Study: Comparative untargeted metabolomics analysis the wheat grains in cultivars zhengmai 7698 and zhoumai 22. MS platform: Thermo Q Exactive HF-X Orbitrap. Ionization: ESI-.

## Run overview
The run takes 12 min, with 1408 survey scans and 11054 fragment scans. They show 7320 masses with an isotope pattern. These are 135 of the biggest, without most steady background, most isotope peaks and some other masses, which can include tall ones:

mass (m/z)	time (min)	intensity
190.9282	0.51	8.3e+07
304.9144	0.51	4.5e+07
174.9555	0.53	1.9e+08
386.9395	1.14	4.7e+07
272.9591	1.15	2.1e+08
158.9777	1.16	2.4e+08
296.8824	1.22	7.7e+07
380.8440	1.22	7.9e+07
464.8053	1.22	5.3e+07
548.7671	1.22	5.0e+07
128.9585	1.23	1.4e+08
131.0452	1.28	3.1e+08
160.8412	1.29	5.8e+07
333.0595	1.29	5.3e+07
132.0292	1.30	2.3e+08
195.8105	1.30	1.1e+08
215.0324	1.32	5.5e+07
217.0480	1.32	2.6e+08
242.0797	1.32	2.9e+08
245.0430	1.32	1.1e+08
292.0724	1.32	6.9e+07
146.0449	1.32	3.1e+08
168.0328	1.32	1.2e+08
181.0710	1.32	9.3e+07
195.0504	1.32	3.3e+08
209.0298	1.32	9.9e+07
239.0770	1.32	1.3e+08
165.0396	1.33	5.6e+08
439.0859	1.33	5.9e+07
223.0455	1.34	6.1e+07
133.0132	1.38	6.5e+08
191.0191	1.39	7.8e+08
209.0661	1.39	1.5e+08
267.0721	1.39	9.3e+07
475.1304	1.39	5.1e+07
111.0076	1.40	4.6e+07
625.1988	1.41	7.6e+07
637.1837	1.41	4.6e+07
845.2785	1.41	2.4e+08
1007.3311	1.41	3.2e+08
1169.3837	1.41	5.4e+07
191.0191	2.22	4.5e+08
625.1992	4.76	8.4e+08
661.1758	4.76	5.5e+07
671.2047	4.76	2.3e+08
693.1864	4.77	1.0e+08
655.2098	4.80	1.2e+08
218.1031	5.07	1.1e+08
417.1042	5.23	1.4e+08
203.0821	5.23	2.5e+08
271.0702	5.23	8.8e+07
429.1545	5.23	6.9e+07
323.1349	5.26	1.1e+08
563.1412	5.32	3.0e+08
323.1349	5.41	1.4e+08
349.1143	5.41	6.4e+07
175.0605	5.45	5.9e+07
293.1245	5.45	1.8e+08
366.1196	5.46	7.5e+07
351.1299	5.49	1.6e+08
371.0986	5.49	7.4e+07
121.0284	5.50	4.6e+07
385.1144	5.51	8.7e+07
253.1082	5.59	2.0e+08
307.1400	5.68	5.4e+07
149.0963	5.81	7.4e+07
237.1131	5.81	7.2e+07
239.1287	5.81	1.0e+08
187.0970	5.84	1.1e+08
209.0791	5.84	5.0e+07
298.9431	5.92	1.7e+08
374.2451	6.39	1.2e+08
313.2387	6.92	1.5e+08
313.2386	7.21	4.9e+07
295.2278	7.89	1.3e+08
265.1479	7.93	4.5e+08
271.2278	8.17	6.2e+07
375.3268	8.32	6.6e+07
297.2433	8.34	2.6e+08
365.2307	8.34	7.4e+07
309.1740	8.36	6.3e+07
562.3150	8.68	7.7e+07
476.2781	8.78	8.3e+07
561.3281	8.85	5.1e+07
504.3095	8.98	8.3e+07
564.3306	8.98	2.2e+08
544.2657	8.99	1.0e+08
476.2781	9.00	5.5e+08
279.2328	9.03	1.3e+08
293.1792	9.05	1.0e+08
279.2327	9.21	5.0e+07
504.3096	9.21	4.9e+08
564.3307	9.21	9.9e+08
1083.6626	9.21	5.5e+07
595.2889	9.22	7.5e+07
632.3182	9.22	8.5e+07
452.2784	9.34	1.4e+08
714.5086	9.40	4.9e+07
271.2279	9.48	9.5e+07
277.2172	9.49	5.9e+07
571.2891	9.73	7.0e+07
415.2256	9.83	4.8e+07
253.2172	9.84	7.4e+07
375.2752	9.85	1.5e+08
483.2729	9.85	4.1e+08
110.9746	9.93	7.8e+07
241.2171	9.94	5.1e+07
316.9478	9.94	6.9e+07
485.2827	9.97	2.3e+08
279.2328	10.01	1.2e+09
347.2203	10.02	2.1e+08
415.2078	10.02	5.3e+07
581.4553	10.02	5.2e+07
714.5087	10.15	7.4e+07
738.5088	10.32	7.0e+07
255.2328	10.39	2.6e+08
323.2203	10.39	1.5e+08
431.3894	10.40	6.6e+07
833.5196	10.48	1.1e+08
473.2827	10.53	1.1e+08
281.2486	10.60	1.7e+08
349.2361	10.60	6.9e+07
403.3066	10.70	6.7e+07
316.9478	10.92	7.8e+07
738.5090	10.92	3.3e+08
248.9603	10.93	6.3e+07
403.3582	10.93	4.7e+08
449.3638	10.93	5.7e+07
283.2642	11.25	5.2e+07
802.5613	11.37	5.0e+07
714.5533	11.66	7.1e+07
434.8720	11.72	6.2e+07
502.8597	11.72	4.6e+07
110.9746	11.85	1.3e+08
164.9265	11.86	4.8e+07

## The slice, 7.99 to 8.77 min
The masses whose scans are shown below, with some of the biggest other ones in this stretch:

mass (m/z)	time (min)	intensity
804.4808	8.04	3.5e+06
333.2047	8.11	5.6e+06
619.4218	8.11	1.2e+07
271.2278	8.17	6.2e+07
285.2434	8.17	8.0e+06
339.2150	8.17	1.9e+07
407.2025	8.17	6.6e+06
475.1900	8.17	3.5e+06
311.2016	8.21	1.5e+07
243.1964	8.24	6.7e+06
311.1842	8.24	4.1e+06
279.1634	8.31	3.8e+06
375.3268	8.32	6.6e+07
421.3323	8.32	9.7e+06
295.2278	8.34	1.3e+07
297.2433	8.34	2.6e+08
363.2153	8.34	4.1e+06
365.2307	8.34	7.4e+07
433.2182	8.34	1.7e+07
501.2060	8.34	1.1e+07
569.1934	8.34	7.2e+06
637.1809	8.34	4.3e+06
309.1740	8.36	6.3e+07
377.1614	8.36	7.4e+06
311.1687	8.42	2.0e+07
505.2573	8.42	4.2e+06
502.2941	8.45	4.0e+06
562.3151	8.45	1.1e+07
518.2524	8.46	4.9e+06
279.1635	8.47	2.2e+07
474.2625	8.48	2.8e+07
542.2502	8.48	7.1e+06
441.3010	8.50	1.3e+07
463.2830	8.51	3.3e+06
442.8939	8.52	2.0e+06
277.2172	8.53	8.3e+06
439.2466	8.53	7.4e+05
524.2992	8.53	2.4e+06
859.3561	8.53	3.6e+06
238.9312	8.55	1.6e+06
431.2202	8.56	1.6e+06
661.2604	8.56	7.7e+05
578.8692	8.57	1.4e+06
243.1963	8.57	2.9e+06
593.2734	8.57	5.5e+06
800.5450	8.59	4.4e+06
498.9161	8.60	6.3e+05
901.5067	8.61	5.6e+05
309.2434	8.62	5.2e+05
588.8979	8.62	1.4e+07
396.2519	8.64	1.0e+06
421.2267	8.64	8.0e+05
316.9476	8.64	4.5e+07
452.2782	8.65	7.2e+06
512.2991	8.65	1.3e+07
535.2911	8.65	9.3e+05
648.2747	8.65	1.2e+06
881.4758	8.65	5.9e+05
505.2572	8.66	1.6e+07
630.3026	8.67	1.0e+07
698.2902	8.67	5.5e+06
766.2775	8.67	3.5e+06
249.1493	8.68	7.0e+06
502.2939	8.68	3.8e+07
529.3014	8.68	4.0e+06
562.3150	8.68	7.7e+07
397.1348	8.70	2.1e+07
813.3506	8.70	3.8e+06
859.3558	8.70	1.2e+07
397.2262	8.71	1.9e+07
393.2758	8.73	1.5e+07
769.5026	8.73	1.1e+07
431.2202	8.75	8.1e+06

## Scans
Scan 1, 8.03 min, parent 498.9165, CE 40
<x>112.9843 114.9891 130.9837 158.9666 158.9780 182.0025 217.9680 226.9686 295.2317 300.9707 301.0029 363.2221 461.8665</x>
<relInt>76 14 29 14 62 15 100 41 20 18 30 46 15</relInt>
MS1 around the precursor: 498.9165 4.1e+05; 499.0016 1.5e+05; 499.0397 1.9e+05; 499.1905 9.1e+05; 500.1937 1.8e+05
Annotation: Likely inorganic or metal-containing ion. Estimated probability 0.65. The spectrum may be mixed.

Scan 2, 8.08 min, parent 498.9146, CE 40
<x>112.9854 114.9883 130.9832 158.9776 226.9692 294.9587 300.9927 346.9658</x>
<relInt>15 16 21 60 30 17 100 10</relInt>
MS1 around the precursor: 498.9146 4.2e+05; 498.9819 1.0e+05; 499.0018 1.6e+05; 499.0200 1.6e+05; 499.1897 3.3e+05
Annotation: Likely inorganic or metal-containing ion. Estimated probability 0.80. The spectrum may be mixed.

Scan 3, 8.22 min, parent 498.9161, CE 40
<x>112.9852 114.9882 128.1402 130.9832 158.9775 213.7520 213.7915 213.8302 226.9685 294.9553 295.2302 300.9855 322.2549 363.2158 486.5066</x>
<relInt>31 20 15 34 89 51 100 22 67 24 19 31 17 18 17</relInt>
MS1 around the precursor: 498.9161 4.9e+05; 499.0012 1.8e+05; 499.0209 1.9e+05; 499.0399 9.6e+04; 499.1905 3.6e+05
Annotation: Likely inorganic or metal-containing ion. Estimated probability 0.65. The spectrum may be mixed.

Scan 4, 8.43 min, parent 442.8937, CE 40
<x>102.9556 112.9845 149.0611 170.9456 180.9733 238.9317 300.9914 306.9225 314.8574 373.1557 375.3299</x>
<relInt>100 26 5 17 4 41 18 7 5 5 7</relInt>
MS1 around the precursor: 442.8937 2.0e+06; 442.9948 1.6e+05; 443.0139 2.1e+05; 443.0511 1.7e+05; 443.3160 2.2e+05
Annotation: Likely inorganic or metal-containing ion. Estimated probability 0.80.

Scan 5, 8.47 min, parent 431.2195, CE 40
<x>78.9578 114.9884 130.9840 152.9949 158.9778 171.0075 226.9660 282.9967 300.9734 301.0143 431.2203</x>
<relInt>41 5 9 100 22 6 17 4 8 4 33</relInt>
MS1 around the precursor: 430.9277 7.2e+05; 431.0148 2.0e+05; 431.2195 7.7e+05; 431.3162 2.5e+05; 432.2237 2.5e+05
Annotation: Tentatively the lipid LPA 18:3 (C21H37O7P, [M-H]-). Estimated probability 0.57. The spectrum may be mixed.
Peak formulas, by exact mass:
- 431.2203 C21H36O7P- precursor
- 152.9949 C3H6O5P-
- 78.9578 O3P-

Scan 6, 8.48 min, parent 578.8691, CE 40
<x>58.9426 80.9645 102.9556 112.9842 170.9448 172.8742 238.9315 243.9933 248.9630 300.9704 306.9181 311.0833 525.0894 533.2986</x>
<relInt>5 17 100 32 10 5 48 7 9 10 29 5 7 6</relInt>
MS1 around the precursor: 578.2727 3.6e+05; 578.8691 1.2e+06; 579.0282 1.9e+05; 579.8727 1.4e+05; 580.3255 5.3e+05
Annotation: Likely inorganic or metal-containing ion. Estimated probability 0.80.

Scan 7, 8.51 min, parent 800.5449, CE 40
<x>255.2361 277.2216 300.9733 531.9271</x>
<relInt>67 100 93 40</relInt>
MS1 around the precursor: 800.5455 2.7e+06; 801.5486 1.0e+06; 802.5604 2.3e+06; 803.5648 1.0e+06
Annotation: The ion is C43H79NO10P-. Some main peaks are unassigned, so the spectrum may be mixed.

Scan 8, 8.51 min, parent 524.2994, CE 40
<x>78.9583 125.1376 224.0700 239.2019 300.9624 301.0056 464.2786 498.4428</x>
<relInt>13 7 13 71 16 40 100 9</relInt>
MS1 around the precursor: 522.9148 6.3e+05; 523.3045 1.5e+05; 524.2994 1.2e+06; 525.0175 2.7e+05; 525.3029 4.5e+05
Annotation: The ion is C24H47NO9P-.

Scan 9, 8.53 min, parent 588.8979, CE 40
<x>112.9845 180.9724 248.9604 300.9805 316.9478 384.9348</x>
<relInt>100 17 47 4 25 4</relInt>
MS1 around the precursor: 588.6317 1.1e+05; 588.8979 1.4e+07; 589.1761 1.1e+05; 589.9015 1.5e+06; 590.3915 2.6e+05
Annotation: Likely inorganic or metal-containing ion. Estimated probability 0.80.

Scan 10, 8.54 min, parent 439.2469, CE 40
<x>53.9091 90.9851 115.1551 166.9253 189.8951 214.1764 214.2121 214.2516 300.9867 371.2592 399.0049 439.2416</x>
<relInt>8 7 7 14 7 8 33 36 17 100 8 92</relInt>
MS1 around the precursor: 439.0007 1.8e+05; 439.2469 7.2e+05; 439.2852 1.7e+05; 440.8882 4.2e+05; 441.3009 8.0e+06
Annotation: Best ion formula, uncertain: C25H36NaO5-. Another ion of the same compound would help confirm this.

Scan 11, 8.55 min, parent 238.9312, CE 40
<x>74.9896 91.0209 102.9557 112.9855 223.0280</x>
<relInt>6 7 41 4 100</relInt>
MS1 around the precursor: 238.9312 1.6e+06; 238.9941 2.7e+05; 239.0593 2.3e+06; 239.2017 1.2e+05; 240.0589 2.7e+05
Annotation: Probably not a sample metabolite as such: salt cluster ion, C3H3O6ClNa3-. A better scan would help confirm this. Estimated probability 0.92. The spectrum may be mixed.

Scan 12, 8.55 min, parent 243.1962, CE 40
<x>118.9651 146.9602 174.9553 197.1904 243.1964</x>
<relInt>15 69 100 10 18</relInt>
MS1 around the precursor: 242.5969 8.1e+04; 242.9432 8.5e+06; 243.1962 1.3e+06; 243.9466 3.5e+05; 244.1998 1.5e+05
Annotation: Likely inorganic or metal-containing ion. Estimated probability 0.80. The spectrum may be mixed.

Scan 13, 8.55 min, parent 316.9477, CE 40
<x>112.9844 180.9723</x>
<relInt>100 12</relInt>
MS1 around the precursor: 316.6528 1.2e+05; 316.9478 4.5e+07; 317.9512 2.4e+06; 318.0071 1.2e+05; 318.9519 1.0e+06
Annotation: Probably not a sample metabolite as such: salt cluster ion, C5HO6F6Na2-. Estimated probability 0.95.

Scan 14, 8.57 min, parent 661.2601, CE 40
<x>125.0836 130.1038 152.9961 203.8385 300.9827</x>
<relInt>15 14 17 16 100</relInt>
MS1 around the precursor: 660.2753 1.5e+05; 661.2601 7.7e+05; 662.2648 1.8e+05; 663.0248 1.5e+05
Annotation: Formula candidates: C24H45N4O15S-, score 0.17.

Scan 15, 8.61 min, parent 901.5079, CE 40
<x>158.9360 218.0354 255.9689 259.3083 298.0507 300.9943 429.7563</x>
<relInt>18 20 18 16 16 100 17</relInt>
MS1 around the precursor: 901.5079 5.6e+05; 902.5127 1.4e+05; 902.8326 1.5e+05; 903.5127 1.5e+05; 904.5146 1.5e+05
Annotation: Tentatively the lipid PI 34:2 (C43H79O13P, [M-H+HCOONa]-). Another ion of the same compound would help confirm this. Estimated probability 0.53.

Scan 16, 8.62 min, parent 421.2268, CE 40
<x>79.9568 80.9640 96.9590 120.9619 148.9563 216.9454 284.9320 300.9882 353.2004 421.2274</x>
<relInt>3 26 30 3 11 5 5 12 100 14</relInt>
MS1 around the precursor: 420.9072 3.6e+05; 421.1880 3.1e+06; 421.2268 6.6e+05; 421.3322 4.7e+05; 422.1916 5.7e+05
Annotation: Best ion formula, uncertain: C20H37O7S-. The spectrum may be mixed.

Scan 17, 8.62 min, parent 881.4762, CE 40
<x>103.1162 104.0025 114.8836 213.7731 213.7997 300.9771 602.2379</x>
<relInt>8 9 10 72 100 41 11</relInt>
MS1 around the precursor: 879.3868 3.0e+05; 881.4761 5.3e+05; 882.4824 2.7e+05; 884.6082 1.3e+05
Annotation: Best ion formula, uncertain: C44H73F3O12P-. Another ion of the same compound would help confirm this. Some main peaks are unassigned, so the spectrum may be mixed.

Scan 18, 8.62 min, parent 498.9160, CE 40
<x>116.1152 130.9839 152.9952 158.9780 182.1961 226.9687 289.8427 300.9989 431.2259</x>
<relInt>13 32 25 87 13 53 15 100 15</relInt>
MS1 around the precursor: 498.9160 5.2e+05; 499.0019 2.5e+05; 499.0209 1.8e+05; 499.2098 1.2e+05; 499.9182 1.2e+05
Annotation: Likely inorganic or metal-containing ion. Estimated probability 0.80. The spectrum may be mixed.

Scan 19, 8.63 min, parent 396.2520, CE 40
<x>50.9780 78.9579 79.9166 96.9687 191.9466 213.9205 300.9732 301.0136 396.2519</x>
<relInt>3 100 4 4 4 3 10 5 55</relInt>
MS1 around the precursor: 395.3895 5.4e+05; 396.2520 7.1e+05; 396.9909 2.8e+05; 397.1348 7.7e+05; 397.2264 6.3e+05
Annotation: Formula candidates: C18H39NO6P-, score 0.63. If right, neutral C18H40NO6P, [M-H]-.

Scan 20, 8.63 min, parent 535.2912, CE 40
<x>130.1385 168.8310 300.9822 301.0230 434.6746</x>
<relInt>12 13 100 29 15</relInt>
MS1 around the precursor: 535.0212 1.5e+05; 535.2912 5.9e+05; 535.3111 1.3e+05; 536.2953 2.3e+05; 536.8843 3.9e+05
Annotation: Best ion formula, uncertain: C29H43O9-. Some main peaks are unassigned, so the spectrum may be mixed.

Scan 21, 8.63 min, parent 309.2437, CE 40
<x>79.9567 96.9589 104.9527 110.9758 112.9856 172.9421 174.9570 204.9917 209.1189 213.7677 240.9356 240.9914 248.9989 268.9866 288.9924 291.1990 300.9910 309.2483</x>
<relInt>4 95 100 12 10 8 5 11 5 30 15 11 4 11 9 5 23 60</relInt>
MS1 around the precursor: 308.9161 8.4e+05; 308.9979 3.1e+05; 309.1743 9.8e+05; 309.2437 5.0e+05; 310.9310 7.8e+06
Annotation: Best ion formula, uncertain: C19H33O3-. The spectrum may be mixed.

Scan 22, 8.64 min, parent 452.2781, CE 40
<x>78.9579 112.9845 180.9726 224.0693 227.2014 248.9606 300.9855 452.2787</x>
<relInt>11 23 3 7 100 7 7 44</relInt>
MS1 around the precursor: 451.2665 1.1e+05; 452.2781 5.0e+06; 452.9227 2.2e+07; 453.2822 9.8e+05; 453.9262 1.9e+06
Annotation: The ion is C21H43NO7P-. The spectrum may be mixed.

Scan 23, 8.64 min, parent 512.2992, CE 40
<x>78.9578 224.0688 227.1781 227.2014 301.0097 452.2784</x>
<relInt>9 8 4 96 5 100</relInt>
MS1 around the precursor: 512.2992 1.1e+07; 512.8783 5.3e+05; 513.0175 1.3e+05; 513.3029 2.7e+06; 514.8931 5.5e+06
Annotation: The ion is C23H47NO9P-. A better scan would help confirm this.

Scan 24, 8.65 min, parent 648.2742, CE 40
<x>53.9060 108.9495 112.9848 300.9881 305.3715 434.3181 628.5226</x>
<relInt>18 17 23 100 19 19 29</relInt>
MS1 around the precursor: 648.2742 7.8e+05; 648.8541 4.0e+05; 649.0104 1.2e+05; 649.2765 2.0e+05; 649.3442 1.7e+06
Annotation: Formula candidates: C38H41F3NO3S-, score 0.09.

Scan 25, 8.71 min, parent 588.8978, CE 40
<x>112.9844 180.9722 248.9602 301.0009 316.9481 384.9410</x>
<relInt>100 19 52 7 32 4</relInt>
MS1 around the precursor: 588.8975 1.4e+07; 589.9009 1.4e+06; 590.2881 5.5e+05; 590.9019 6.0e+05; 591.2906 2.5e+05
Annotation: Likely inorganic or metal-containing ion. Estimated probability 0.80.

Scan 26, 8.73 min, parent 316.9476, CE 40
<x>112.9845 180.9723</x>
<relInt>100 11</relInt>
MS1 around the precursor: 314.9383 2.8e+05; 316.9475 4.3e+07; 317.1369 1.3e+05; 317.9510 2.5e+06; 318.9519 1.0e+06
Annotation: Probably not a sample metabolite as such: salt cluster ion, C5HO6F6Na2-. Estimated probability 0.95.

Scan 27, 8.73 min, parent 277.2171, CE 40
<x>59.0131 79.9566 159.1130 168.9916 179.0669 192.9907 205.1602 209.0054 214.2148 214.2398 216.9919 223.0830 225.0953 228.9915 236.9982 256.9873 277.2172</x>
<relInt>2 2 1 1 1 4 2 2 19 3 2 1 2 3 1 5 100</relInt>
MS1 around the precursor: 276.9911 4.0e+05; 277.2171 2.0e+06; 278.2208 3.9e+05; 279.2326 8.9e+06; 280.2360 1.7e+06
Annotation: No annotation.

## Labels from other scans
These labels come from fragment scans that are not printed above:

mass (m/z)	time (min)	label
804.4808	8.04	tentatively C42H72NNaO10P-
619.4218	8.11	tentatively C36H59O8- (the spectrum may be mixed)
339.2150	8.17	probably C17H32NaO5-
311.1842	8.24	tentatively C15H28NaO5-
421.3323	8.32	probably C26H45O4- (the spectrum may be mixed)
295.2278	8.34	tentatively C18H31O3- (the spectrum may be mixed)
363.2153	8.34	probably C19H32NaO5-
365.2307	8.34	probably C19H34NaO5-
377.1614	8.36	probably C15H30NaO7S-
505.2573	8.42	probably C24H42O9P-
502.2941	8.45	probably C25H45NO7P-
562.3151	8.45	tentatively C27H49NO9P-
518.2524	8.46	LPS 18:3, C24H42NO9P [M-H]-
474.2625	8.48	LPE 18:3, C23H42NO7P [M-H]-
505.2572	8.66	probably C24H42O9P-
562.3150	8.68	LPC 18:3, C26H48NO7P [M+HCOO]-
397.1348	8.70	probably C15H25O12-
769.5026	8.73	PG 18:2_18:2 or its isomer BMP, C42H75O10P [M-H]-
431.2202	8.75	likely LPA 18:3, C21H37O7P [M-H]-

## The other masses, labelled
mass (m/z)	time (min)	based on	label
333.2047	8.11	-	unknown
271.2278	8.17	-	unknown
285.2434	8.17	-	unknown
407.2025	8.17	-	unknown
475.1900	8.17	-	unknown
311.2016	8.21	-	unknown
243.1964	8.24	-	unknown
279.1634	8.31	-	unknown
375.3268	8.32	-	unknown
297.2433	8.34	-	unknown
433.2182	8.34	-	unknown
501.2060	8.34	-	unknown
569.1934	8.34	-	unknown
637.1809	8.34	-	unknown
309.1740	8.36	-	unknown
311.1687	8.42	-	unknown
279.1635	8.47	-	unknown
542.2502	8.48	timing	probably [M-H+HCOONa]- of the molecule that gives 474.2625 (LPE 18:3)
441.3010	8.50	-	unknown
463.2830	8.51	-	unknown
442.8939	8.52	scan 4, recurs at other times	probably an inorganic or metal-containing ion (perhaps background, or a peak's tail)
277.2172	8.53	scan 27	unknown
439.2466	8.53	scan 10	tentatively C25H36NaO5-
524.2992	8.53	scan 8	probably C24H47NO9P-
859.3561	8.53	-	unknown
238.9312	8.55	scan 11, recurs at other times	probably a salt cluster ion (perhaps background, or a peak's tail)
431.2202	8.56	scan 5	tentatively LPA 18:3, C21H37O7P [M-H]- (the spectrum may be mixed)
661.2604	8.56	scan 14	unknown
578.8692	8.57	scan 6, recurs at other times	probably an inorganic or metal-containing ion (perhaps background, or a peak's tail)
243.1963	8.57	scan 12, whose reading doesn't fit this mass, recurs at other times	unknown (perhaps background, or a peak's tail)
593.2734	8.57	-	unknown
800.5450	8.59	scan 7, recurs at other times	probably C43H79NO10P- (the spectrum may be mixed) (perhaps background, or a peak's tail)
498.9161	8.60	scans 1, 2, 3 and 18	probably an inorganic or metal-containing ion
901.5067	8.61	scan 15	tentatively PI 34:2, C43H79O13P [M-H+HCOONa]-
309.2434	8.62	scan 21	tentatively C19H33O3- (the spectrum may be mixed)
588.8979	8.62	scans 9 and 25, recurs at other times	probably an inorganic or metal-containing ion (perhaps background, or a peak's tail)
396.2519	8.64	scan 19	unknown
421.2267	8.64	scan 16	tentatively C20H37O7S- (the spectrum may be mixed)
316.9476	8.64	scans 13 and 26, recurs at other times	probably a salt cluster ion (perhaps background, or a peak's tail)
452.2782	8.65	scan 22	probably C21H43NO7P- (the spectrum may be mixed)
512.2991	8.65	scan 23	probably C23H47NO9P-
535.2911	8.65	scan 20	tentatively C29H43O9- (the spectrum may be mixed)
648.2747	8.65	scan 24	unknown
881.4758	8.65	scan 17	tentatively C44H73F3O12P- (the spectrum may be mixed)
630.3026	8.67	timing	probably [M+HCOO+HCOONa]- of the molecule that gives 562.3150 (LPC 18:3)
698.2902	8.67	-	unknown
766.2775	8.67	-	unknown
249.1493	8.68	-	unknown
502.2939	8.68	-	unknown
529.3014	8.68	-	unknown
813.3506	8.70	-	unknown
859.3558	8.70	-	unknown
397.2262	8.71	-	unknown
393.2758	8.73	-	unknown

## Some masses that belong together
- At 8.48 min, 2 masses probably come from one molecule, LPE 18:3 (C23H42NO7P): 474.2625 [M-H]- and 542.2502 [M-H+HCOONa]-.
- At 8.68 min, 2 masses probably come from one molecule, LPC 18:3 (C26H48NO7P): 562.3150 [M+HCOO]- and 630.3026 [M+HCOO+HCOONa]-.